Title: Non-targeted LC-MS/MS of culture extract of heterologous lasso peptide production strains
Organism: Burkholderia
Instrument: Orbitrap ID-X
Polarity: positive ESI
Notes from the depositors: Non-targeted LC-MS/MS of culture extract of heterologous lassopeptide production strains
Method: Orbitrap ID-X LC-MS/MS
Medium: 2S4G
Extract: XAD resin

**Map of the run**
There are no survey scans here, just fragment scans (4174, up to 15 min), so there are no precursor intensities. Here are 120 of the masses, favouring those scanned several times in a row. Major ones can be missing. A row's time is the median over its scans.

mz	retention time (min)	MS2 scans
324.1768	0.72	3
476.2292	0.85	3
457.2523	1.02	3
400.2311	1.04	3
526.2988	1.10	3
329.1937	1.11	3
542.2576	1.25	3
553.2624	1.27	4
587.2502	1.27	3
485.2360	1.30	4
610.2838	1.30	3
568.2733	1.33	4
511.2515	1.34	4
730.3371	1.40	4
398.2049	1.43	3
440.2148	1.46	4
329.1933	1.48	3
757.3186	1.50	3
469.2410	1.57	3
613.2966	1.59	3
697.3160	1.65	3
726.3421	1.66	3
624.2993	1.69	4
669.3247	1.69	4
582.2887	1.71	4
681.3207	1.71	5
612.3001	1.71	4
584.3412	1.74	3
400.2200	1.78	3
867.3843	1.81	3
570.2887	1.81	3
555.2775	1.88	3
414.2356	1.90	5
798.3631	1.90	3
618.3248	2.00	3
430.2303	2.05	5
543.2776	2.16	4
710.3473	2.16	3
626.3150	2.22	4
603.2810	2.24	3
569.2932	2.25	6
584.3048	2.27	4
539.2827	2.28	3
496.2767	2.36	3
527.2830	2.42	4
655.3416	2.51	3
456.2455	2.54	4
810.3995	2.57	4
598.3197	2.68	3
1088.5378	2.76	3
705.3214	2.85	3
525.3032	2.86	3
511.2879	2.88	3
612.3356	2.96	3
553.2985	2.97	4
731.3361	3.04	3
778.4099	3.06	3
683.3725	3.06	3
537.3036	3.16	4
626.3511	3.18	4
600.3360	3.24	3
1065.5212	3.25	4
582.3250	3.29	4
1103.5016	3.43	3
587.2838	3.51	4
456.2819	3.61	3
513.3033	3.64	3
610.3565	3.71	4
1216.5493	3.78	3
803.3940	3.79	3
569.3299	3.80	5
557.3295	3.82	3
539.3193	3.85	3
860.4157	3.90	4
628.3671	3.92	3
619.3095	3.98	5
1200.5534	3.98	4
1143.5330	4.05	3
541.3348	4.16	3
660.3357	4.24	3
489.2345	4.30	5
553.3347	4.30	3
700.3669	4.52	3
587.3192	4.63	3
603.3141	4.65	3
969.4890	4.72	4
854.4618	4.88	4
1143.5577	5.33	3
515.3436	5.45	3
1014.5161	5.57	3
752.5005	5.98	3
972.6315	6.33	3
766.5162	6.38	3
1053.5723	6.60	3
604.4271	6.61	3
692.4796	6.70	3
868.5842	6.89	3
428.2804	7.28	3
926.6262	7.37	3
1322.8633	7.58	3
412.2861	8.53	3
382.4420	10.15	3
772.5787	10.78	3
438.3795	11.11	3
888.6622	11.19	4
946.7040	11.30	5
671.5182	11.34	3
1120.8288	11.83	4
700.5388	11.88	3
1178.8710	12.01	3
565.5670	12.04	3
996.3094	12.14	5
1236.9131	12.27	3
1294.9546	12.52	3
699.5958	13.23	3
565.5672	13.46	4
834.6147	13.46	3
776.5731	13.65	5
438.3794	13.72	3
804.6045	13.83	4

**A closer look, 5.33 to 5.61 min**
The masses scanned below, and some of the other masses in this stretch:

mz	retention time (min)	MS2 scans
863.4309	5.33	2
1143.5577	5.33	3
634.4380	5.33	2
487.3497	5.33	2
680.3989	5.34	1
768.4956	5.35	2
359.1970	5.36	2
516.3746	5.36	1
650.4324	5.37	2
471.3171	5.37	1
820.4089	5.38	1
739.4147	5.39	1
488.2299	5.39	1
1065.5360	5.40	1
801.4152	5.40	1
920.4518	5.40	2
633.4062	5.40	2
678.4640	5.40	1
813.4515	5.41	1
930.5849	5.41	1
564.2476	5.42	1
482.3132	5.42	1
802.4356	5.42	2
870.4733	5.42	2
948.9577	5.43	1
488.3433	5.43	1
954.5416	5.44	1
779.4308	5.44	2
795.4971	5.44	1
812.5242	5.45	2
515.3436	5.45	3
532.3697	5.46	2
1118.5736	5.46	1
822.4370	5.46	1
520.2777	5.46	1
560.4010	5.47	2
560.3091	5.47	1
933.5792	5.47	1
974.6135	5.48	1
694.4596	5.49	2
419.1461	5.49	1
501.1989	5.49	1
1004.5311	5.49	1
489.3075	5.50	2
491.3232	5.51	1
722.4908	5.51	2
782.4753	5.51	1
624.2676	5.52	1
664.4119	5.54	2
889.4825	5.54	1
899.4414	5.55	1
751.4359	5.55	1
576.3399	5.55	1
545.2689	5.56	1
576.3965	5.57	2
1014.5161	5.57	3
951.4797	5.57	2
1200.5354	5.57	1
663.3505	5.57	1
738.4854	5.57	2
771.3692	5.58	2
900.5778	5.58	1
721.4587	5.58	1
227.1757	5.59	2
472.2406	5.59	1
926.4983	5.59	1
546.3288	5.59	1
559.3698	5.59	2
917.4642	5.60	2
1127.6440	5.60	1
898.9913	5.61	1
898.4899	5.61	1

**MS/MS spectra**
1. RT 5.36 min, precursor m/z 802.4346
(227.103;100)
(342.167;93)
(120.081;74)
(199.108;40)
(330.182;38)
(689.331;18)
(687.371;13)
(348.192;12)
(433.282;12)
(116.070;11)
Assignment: Tentative composition C39H60N7O11+. This ion alone may not settle the call. Confidence 0.66.
Peak assignments:
- 116.070 C5H10NO2+
- 120.081 C8H10N+
- 199.108 C9H15N2O3+
- 227.103 C10H15N2O4+
- 330.182 C18H24N3O3+
- 687.371 C34H51N6O9+
- 689.331 C36H45N6O8+

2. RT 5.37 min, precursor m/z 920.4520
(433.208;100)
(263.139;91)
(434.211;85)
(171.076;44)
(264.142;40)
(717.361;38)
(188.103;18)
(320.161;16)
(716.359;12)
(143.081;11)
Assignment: Tentative composition C45H62N9O12+. Confidence 0.71.
Peak assignments:
- 143.081 C6H11N2O2+
- 171.076 C7H11N2O3+
- 188.103 C7H14N3O3+
- 263.139 C14H19N2O3+

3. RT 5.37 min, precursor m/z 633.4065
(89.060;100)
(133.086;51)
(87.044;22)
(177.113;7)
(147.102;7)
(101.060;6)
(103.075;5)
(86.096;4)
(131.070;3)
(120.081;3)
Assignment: Tentative composition C29H61O14+. Confidence 0.72. Likely class: Organooxygen compounds.
Peak assignments:
- 87.044 C4H7O2+
- 89.060 C4H9O2+
- 101.060 C5H9O2+
- 103.075 C5H11O2+
- 133.086 C6H13O3+
- 147.102 C7H15O3+
- 177.113 C8H17O4+

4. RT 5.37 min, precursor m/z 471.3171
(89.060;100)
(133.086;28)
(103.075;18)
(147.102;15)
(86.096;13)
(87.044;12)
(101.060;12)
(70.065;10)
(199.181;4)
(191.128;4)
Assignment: Small ions: 147.102 C7H15O3+, 133.086 C6H13O3+, 103.075 C5H11O2+, 101.060 C5H9O2+, 89.060 C4H9O2+, 87.044 C4H7O2+, 86.096 C5H12N+, 70.065 C4H8N+. Commonly read as 133.086 (polyethylene glycol unit), 89.060 (polyethylene glycol unit), though other structures fit.

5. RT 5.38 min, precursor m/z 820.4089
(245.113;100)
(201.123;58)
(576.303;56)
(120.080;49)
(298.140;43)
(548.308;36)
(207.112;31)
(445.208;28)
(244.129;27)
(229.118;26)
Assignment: Small ions: 120.080 C8H10N+. Commonly read as 120.080 (phenylalanine immonium), though other structures fit.

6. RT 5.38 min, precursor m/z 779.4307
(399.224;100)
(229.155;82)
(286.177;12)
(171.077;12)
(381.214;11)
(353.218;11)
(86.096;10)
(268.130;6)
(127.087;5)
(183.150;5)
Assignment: Small ions: 171.077 C7H11N2O3+, 86.096 C5H12N+.

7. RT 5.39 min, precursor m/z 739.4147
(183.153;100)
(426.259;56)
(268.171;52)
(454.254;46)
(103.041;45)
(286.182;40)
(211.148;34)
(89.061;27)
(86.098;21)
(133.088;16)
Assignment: Tentative composition C37H55N8O8+. This scan alone may not settle the call.

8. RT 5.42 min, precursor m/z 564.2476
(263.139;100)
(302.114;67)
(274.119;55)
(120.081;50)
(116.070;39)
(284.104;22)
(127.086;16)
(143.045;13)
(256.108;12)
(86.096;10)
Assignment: Small ions: 143.045 C5H7N2O3+, 120.081 C8H10N+, 116.070 C5H10NO2+, 86.096 C5H12N+. Commonly read as 120.081 (phenylalanine immonium), though other structures fit.

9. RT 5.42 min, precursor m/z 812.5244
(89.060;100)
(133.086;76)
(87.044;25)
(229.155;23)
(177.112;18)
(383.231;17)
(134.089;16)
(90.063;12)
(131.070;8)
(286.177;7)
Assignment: Likely formula C36H74O18 ([M+NH4]+, ion C36H78NO18+). This scan alone may not settle the call. Confidence 0.84.
Candidates for C36H74O18 [M+NH4]+, with the chance of each:
- CCC(COCCOCCOCCOCCOCCO)(COCCOCCOCCOCCOCCO)COCCOCCOCCOCCOCCO: 0.29
- CCC(COCCOCCOCCOCCO)(COCCOCCOCCOCCO)COCCOCCOCCOCCOCCOCCOCCO (in silico): 0.04
- CCC(CO)(COCCOCCOCCOCCOCCOCCOCCO)COCCOCCOCCOCCOCCOCCOCCOCCO (in silico): 0.03
- none of these: 0.64
Peak assignments:
- 87.044 C4H7O2+
- 89.060 C4H9O2+
- 131.070 C6H11O3+
- 133.086 C6H13O3+
- 177.112 C8H17O4+
- 383.231 C20H33NO6+•

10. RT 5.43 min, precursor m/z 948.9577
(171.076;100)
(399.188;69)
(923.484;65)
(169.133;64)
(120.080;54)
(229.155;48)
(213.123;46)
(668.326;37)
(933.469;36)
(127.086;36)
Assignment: Small ions: 171.076 C7H11N2O3+, 120.080 C8H10N+. Commonly read as 120.080 (phenylalanine immonium), though other structures fit.

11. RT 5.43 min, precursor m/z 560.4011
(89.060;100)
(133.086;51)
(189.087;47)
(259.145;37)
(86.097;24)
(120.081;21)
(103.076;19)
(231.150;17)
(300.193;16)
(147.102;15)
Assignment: Tentative composition C26H58NO11+. This scan alone may not settle the call. Confidence 0.70.
Peak assignments:
- 89.060 C4H9O2+
- 103.076 C5H11O2+
- 133.086 C6H13O3+
- 147.102 C7H15O3+

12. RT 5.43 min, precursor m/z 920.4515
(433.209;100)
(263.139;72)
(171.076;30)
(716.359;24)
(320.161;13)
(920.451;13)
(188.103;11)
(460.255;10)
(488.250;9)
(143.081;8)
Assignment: Likely formula C45H61N9O12 ([M+H]+, ion C45H62N9O12+). Confidence 0.71.
Peak assignments:
- 143.081 C6H11N2O2+
- 171.076 C7H11N2O3+
- 188.103 C7H14N3O3+
- 263.139 C14H19N2O3+
- 920.451 C45H62N9O12+ precursor

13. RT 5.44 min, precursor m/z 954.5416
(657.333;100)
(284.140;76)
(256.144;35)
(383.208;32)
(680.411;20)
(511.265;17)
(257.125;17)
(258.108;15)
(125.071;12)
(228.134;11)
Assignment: No annotation.

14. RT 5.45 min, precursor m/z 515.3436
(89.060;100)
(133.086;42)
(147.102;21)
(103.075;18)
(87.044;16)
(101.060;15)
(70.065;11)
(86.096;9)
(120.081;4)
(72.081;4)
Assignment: Small ions: 147.102 C7H15O3+, 133.086 C6H13O3+, 103.075 C5H11O2+, 101.060 C5H9O2+, 89.060 C4H9O2+, 87.044 C4H7O2+, 86.096 C5H12N+, 70.065 C4H8N+. Commonly read as 133.086 (polyethylene glycol unit), 89.060 (polyethylene glycol unit), though other structures fit.

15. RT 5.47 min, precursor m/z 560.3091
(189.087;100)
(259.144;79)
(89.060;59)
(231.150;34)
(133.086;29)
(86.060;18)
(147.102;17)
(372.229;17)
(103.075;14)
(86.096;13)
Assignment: Tentative composition C28H42N5O7+. Confidence 0.51.
Peak assignments:
- 86.060 C4H8NO+
- 86.096 C5H12N+
- 103.075 C5H11O2+
- 147.102 C7H15O3+
- 189.087 C7H13N2O4+
- 231.150 C14H19N2O+
- 259.144 C15H19N2O2+
- 372.229 C21H30N3O3+

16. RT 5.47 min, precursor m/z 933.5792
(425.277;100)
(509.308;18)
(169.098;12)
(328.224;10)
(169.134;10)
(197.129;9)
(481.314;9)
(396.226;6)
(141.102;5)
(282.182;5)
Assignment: Small ions: 169.134 C9H17N2O+, 169.098 C8H13N2O2+, 141.102 C7H13N2O+.

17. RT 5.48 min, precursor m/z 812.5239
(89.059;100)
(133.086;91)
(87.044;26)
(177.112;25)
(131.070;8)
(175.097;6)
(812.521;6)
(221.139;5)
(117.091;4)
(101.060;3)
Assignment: Likely formula C36H74O18 ([M+NH4]+, ion C36H78NO18+). Confidence 0.89.
Peak assignments:
- 87.044 C4H7O2+
- 89.059 C4H9O2+
- 131.070 C6H11O3+
- 133.086 C6H13O3+
- 175.097 C8H15O4+
- 177.112 C8H17O4+
- 221.139 C10H21O5+
- 812.521 C36H78NO18+ precursor

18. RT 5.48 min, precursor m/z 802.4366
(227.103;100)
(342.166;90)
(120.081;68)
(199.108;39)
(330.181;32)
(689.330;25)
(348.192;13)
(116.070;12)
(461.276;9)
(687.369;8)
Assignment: Small ions: 120.081 C8H10N+, 116.070 C5H10NO2+. Commonly read as 120.081 (phenylalanine immonium), though other structures fit.

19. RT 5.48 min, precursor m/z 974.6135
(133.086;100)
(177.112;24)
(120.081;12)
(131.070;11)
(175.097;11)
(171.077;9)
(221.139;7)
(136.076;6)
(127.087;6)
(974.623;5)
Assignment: Small ions: 171.077 C7H11N2O3+, 136.076 C8H10NO+, 133.086 C6H13O3+, 131.070 C6H11O3+, 120.081 C8H10N+. Commonly read as 133.086 (polyethylene glycol unit), though other structures fit.

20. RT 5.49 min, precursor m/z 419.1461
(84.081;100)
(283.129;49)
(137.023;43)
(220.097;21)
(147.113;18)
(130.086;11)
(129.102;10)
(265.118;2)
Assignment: Tentatively Azotochelin, O=C(NCCCCC(NC(=O)c1cccc(O)c1O)C(=O)O)c1cccc(O)c1O (C20H22N2O8, [M+H]+). Confidence 0.68.
Candidates for C20H22N2O8 [M+H]+, with the chance of each:
- Azotochelin, O=C(NCCCCC(NC(=O)c1cccc(O)c1O)C(=O)O)c1cccc(O)c1O: 0.68
- none of these: 0.32
Peak assignments:
- 84.081 C5H10N+
- 129.102 C6H13N2O+
- 130.086 C6H12NO2+
- 137.023 C7H5O3+
- 147.113 C6H15N2O2+
- 220.097 C12H14NO3+
- 283.129 C13H19N2O5+

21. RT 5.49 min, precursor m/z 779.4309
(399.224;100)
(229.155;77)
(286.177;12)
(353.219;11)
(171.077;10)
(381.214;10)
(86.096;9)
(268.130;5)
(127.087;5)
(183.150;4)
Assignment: Small ions: 171.077 C7H11N2O3+, 86.096 C5H12N+.

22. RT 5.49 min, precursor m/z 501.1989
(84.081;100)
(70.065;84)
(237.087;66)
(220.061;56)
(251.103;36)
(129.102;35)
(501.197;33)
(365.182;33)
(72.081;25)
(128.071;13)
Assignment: Small ions: 129.102 C6H13N2O+, 128.071 C6H10NO2+, 84.081 C5H10N+, 72.081 C4H10N+, 70.065 C4H8N+. Commonly read as 84.081 (lysine or pipecolate immonium), 70.065 (proline immonium), though other structures fit. Tentative formulas, best first: C24H29N4O8+, score 0.15.

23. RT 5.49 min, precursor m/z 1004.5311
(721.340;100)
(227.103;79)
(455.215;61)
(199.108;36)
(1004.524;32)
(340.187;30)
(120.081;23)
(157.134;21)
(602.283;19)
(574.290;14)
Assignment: Small ions: 157.134 C8H17N2O+, 120.081 C8H10N+. Commonly read as 120.081 (phenylalanine immonium), though other structures fit.

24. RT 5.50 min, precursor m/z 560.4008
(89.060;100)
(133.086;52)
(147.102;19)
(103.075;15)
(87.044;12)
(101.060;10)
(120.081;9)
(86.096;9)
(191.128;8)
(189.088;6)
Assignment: Likely formula C26H54O11 ([M+NH4]+, ion C26H58NO11+). Confidence 0.71.
Peak assignments:
- 87.044 C4H7O2+
- 89.060 C4H9O2+
- 101.060 C5H9O2+
- 103.075 C5H11O2+
- 133.086 C6H13O3+
- 147.102 C7H15O3+
- 191.128 C9H19O4+

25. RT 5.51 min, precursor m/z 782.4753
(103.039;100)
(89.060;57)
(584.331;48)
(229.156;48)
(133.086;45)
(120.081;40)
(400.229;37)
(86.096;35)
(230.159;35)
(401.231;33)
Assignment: Tentative composition C34H72NO18+. This scan alone may not settle the call. Confidence 0.83.
Peak assignments:
- 89.060 C4H9O2+
- 103.039 C4H7O3+
- 133.086 C6H13O3+
- 401.231 C24H33O5+

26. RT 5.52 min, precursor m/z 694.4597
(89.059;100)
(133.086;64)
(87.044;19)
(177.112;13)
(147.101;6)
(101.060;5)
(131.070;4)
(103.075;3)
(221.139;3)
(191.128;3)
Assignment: Likely formula C31H64O15 ([M+NH4]+, ion C31H68NO15+). Confidence 0.85. Likely class: Organooxygen compounds.
Peak assignments:
- 87.044 C4H7O2+
- 89.059 C4H9O2+
- 101.060 C5H9O2+
- 131.070 C6H11O3+
- 133.086 C6H13O3+
- 147.101 C7H15O3+
- 177.112 C8H17O4+

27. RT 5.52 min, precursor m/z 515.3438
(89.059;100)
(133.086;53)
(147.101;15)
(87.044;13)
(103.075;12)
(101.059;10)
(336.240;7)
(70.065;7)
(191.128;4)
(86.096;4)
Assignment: Likely formula C24H50O11 ([M+H]+, ion C24H51O11+). Confidence 0.74. Likely class: Organooxygen compounds.
Peak assignments:
- 87.044 C4H7O2+
- 89.059 C4H9O2+
- 101.059 C5H9O2+
- 103.075 C5H11O2+
- 133.086 C6H13O3+
- 147.101 C7H15O3+
- 191.128 C9H19O4+

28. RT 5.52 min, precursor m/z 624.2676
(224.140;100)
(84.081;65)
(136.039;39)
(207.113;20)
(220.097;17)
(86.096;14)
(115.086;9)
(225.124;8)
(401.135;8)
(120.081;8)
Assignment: Small ions: 120.081 C8H10N+, 115.086 C5H11N2O+, 86.096 C5H12N+, 84.081 C5H10N+. Commonly read as 84.081 (lysine or pipecolate immonium), though other structures fit.

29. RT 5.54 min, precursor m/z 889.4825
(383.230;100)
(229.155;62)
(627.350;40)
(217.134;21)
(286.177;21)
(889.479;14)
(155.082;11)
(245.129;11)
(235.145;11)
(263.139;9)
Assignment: Tentatively CCC(C)C(NC(=O)C1CCCN1C(=O)CNC(=O)C1CCCN1C(=O)C(Cc1ccccc1)NC(=O)C1CCCN1C(=O)C(Cc1ccc(O)cc1)NC(=O)C(N)C(C)C)C(=O)O or a related isomer (C46H64N8O10, [M+H]+). Confidence 0.51. Likely class: Carboxylic acids and derivatives.
Candidates for C46H64N8O10 [M+H]+, with the chance of each:
- CCC(C)C(NC(=O)C1CCCN1C(=O)CNC(=O)C1CCCN1C(=O)C(Cc1ccccc1)NC(=O)C1CCCN1C(=O)C(Cc1ccc(O)cc1)NC(=O)C(N)C(C)C)C(=O)O: 0.37
- CCC(C)C(NC(=O)C1CCCN1C(=O)CNC(=O)C1CCCN1C(=O)C(Cc1ccccc1)NC(=O)C1CCCN1C(=O)C(NC(=O)C(N)Cc1ccc(O)cc1)C(C)C)C(=O)O (in silico): 0.03
- none of these: 0.60
Peak assignments:
- 217.134 C13H17N2O+
- 229.155 C11H21N2O3+
- 235.145 C13H19N2O2+
- 245.129 C14H17N2O2+
- 263.139 C14H19N2O3+
- 627.350 C32H47N6O7+
- 889.479 C46H65N8O10+ precursor

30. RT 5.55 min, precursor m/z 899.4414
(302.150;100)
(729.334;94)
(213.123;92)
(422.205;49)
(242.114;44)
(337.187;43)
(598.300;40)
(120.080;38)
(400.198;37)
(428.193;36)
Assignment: Likely formula C45H58N10O10 ([M+H]+, ion C45H59N10O10+). This scan alone may not settle the call. Confidence 0.80.
Peak assignments:
- 120.080 C8H10N+
- 213.123 C10H17N2O3+
- 242.114 C10H16N3O4+
- 302.150 C16H20N3O3+

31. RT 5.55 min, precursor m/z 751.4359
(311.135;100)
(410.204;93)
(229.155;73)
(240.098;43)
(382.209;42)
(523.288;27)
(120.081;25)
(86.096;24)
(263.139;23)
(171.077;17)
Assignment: Small ions: 171.077 C7H11N2O3+, 120.081 C8H10N+, 86.096 C5H12N+. Commonly read as 120.081 (phenylalanine immonium), 86.096 (leucine or isoleucine immonium), though other structures fit.

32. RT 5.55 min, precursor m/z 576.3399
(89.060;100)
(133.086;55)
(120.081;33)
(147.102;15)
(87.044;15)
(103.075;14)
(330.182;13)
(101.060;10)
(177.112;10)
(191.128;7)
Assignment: Likely formula C29H45N5O7 ([M+H]+, ion C29H46N5O7+). This scan alone may not settle the call. Confidence 0.80.
Peak assignments:
- 87.044 C4H7O2+
- 101.060 C5H9O2+
- 103.075 C5H11O2+
- 120.081 C8H10N+
- 147.102 C7H15O3+
- 191.128 C9H19O4+
- 330.182 C18H24N3O3+

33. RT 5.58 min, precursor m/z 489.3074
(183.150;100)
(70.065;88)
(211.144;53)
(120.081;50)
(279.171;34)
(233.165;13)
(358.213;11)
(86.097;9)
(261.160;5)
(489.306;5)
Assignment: Likely formula C26H40N4O5 ([M+H]+, ion C26H41N4O5+). Confidence 0.95. Likely class: Polypeptides.
Candidates for C26H40N4O5 [M+H]+, with the chance of each:
- CCC(C)C(NC(=O)C(NC(=O)C1CCCN1C(=O)C(N)Cc1ccccc1)C(C)CC)C(=O)O (in silico): 0.08
- CCC(C)C(NC(=O)C1CCCN1C(=O)C(N)Cc1ccccc1)C(=O)NC(CC(C)C)C(=O)O (in silico): 0.04
- CCC(C)C(NC(=O)C(CC(C)C)NC(=O)C1CCCN1C(=O)C(N)Cc1ccccc1)C(=O)O (in silico): 0.03
- none of these: 0.85
Peak assignments:
- 70.065 C4H8N+
- 86.097 C5H12N+
- 120.081 C8H10N+
- 183.150 C10H19N2O+
- 211.144 C11H19N2O2+
- 233.165 C14H21N2O+
- 261.160 C15H21N2O2+
- 279.171 C15H23N2O3+
- 358.213 C20H28N3O3+
- 489.306 C26H41N4O5+ precursor

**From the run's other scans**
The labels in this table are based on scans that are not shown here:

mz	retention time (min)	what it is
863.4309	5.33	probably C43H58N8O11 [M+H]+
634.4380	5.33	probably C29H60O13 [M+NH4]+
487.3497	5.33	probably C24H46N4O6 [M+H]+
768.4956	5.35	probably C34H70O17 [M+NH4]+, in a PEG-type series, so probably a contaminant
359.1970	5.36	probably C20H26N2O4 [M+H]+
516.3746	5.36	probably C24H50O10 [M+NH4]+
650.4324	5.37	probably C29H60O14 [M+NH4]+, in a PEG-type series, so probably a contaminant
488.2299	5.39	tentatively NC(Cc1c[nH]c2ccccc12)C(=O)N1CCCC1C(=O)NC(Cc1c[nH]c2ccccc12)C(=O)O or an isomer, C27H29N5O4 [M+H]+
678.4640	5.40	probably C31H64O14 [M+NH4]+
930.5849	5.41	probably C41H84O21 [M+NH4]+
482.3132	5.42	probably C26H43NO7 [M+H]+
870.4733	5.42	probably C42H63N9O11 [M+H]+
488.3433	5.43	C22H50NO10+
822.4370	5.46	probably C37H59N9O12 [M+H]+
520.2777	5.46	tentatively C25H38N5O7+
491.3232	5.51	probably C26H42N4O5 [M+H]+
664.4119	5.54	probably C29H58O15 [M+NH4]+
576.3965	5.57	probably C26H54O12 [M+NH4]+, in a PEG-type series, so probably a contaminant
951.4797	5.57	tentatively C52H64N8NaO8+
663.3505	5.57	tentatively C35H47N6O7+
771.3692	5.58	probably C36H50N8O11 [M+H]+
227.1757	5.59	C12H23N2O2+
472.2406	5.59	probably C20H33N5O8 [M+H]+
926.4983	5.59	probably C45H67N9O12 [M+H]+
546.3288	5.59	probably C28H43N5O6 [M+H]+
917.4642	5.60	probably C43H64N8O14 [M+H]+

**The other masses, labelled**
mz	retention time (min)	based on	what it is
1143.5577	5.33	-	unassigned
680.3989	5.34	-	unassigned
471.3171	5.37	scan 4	unassigned
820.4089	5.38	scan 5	unassigned
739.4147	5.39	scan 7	tentatively C37H55N8O8+
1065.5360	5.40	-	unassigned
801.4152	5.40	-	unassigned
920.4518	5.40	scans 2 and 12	probably C45H61N9O12 [M+H]+
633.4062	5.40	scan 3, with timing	probably [M+H]+ of the molecule that gives 650.4324 (C29H60O14), in a PEG-type series, so probably a contaminant
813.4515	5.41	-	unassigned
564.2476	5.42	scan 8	unassigned
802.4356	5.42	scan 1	tentatively C39H60N7O11+
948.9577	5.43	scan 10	unassigned
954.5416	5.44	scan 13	unassigned
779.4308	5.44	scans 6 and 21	unassigned
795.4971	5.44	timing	probably [M+H]+ of the molecule that gives 812.5242 (C36H74O18), in a PEG-type series, so probably a contaminant
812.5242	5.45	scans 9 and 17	probably C36H74O18 [M+NH4]+, in a PEG-type series, so probably a contaminant
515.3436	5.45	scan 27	probably C24H50O11 [M+H]+, in a PEG-type series, so probably a contaminant
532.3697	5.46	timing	probably [M+NH4]+ of the molecule that gives 515.3436 (C24H50O11), in a PEG-type series, so probably a contaminant
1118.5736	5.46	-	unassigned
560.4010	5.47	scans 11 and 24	probably C26H54O11 [M+NH4]+
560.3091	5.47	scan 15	tentatively C28H42N5O7+
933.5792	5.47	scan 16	unassigned
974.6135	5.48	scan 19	unassigned
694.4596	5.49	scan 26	probably C31H64O15 [M+NH4]+, in a PEG-type series, so probably a contaminant
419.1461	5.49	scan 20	tentatively Azotochelin, C20H22N2O8 [M+H]+
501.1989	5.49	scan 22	unassigned
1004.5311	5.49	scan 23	unassigned
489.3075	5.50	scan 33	probably C26H40N4O5 [M+H]+
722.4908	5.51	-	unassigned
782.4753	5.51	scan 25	tentatively C34H72NO18+
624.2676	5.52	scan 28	unassigned
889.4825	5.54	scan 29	tentatively CCC(C)C(NC(=O)C1CCCN1C(=O)CNC(=O)C1CCCN1C(=O)C(Cc1ccccc1)NC(=O)C1CCCN1C(=O)C(Cc1ccc(O)cc1)NC(=O)C(N)C(C)C)C(=O)O or an isomer, C46H64N8O10 [M+H]+
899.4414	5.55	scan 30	probably C45H58N10O10 [M+H]+
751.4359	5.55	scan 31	unassigned
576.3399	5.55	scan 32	probably C29H45N5O7 [M+H]+
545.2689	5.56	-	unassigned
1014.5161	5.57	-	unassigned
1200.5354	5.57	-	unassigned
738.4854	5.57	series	likely an ethoxylated polymer, in a series with steps of C2H4O
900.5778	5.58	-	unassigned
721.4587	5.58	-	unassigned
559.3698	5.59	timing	probably [M+H]+ of the molecule that gives 576.3965 (C26H54O12), in a PEG-type series, so probably a contaminant
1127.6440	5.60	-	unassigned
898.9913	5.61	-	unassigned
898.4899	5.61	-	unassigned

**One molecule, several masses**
- At 5.37 min, 2 masses probably come from one molecule, C29H60O14, in a PEG-type series, so probably a contaminant: 650.4324 [M+NH4]+ and 633.4062 [M+H]+.
- At 5.45 min, 2 masses probably come from one molecule, C36H74O18, in a PEG-type series, so probably a contaminant: 812.5242 [M+NH4]+ and 795.4971 [M+H]+.
- At 5.45 min, 2 masses probably come from one molecule, C24H50O11, in a PEG-type series, so probably a contaminant: 515.3436 [M+H]+ and 532.3697 [M+NH4]+.
- At 5.57 min, 2 masses probably come from one molecule, C26H54O12, in a PEG-type series, so probably a contaminant: 576.3965 [M+NH4]+ and 559.3698 [M+H]+.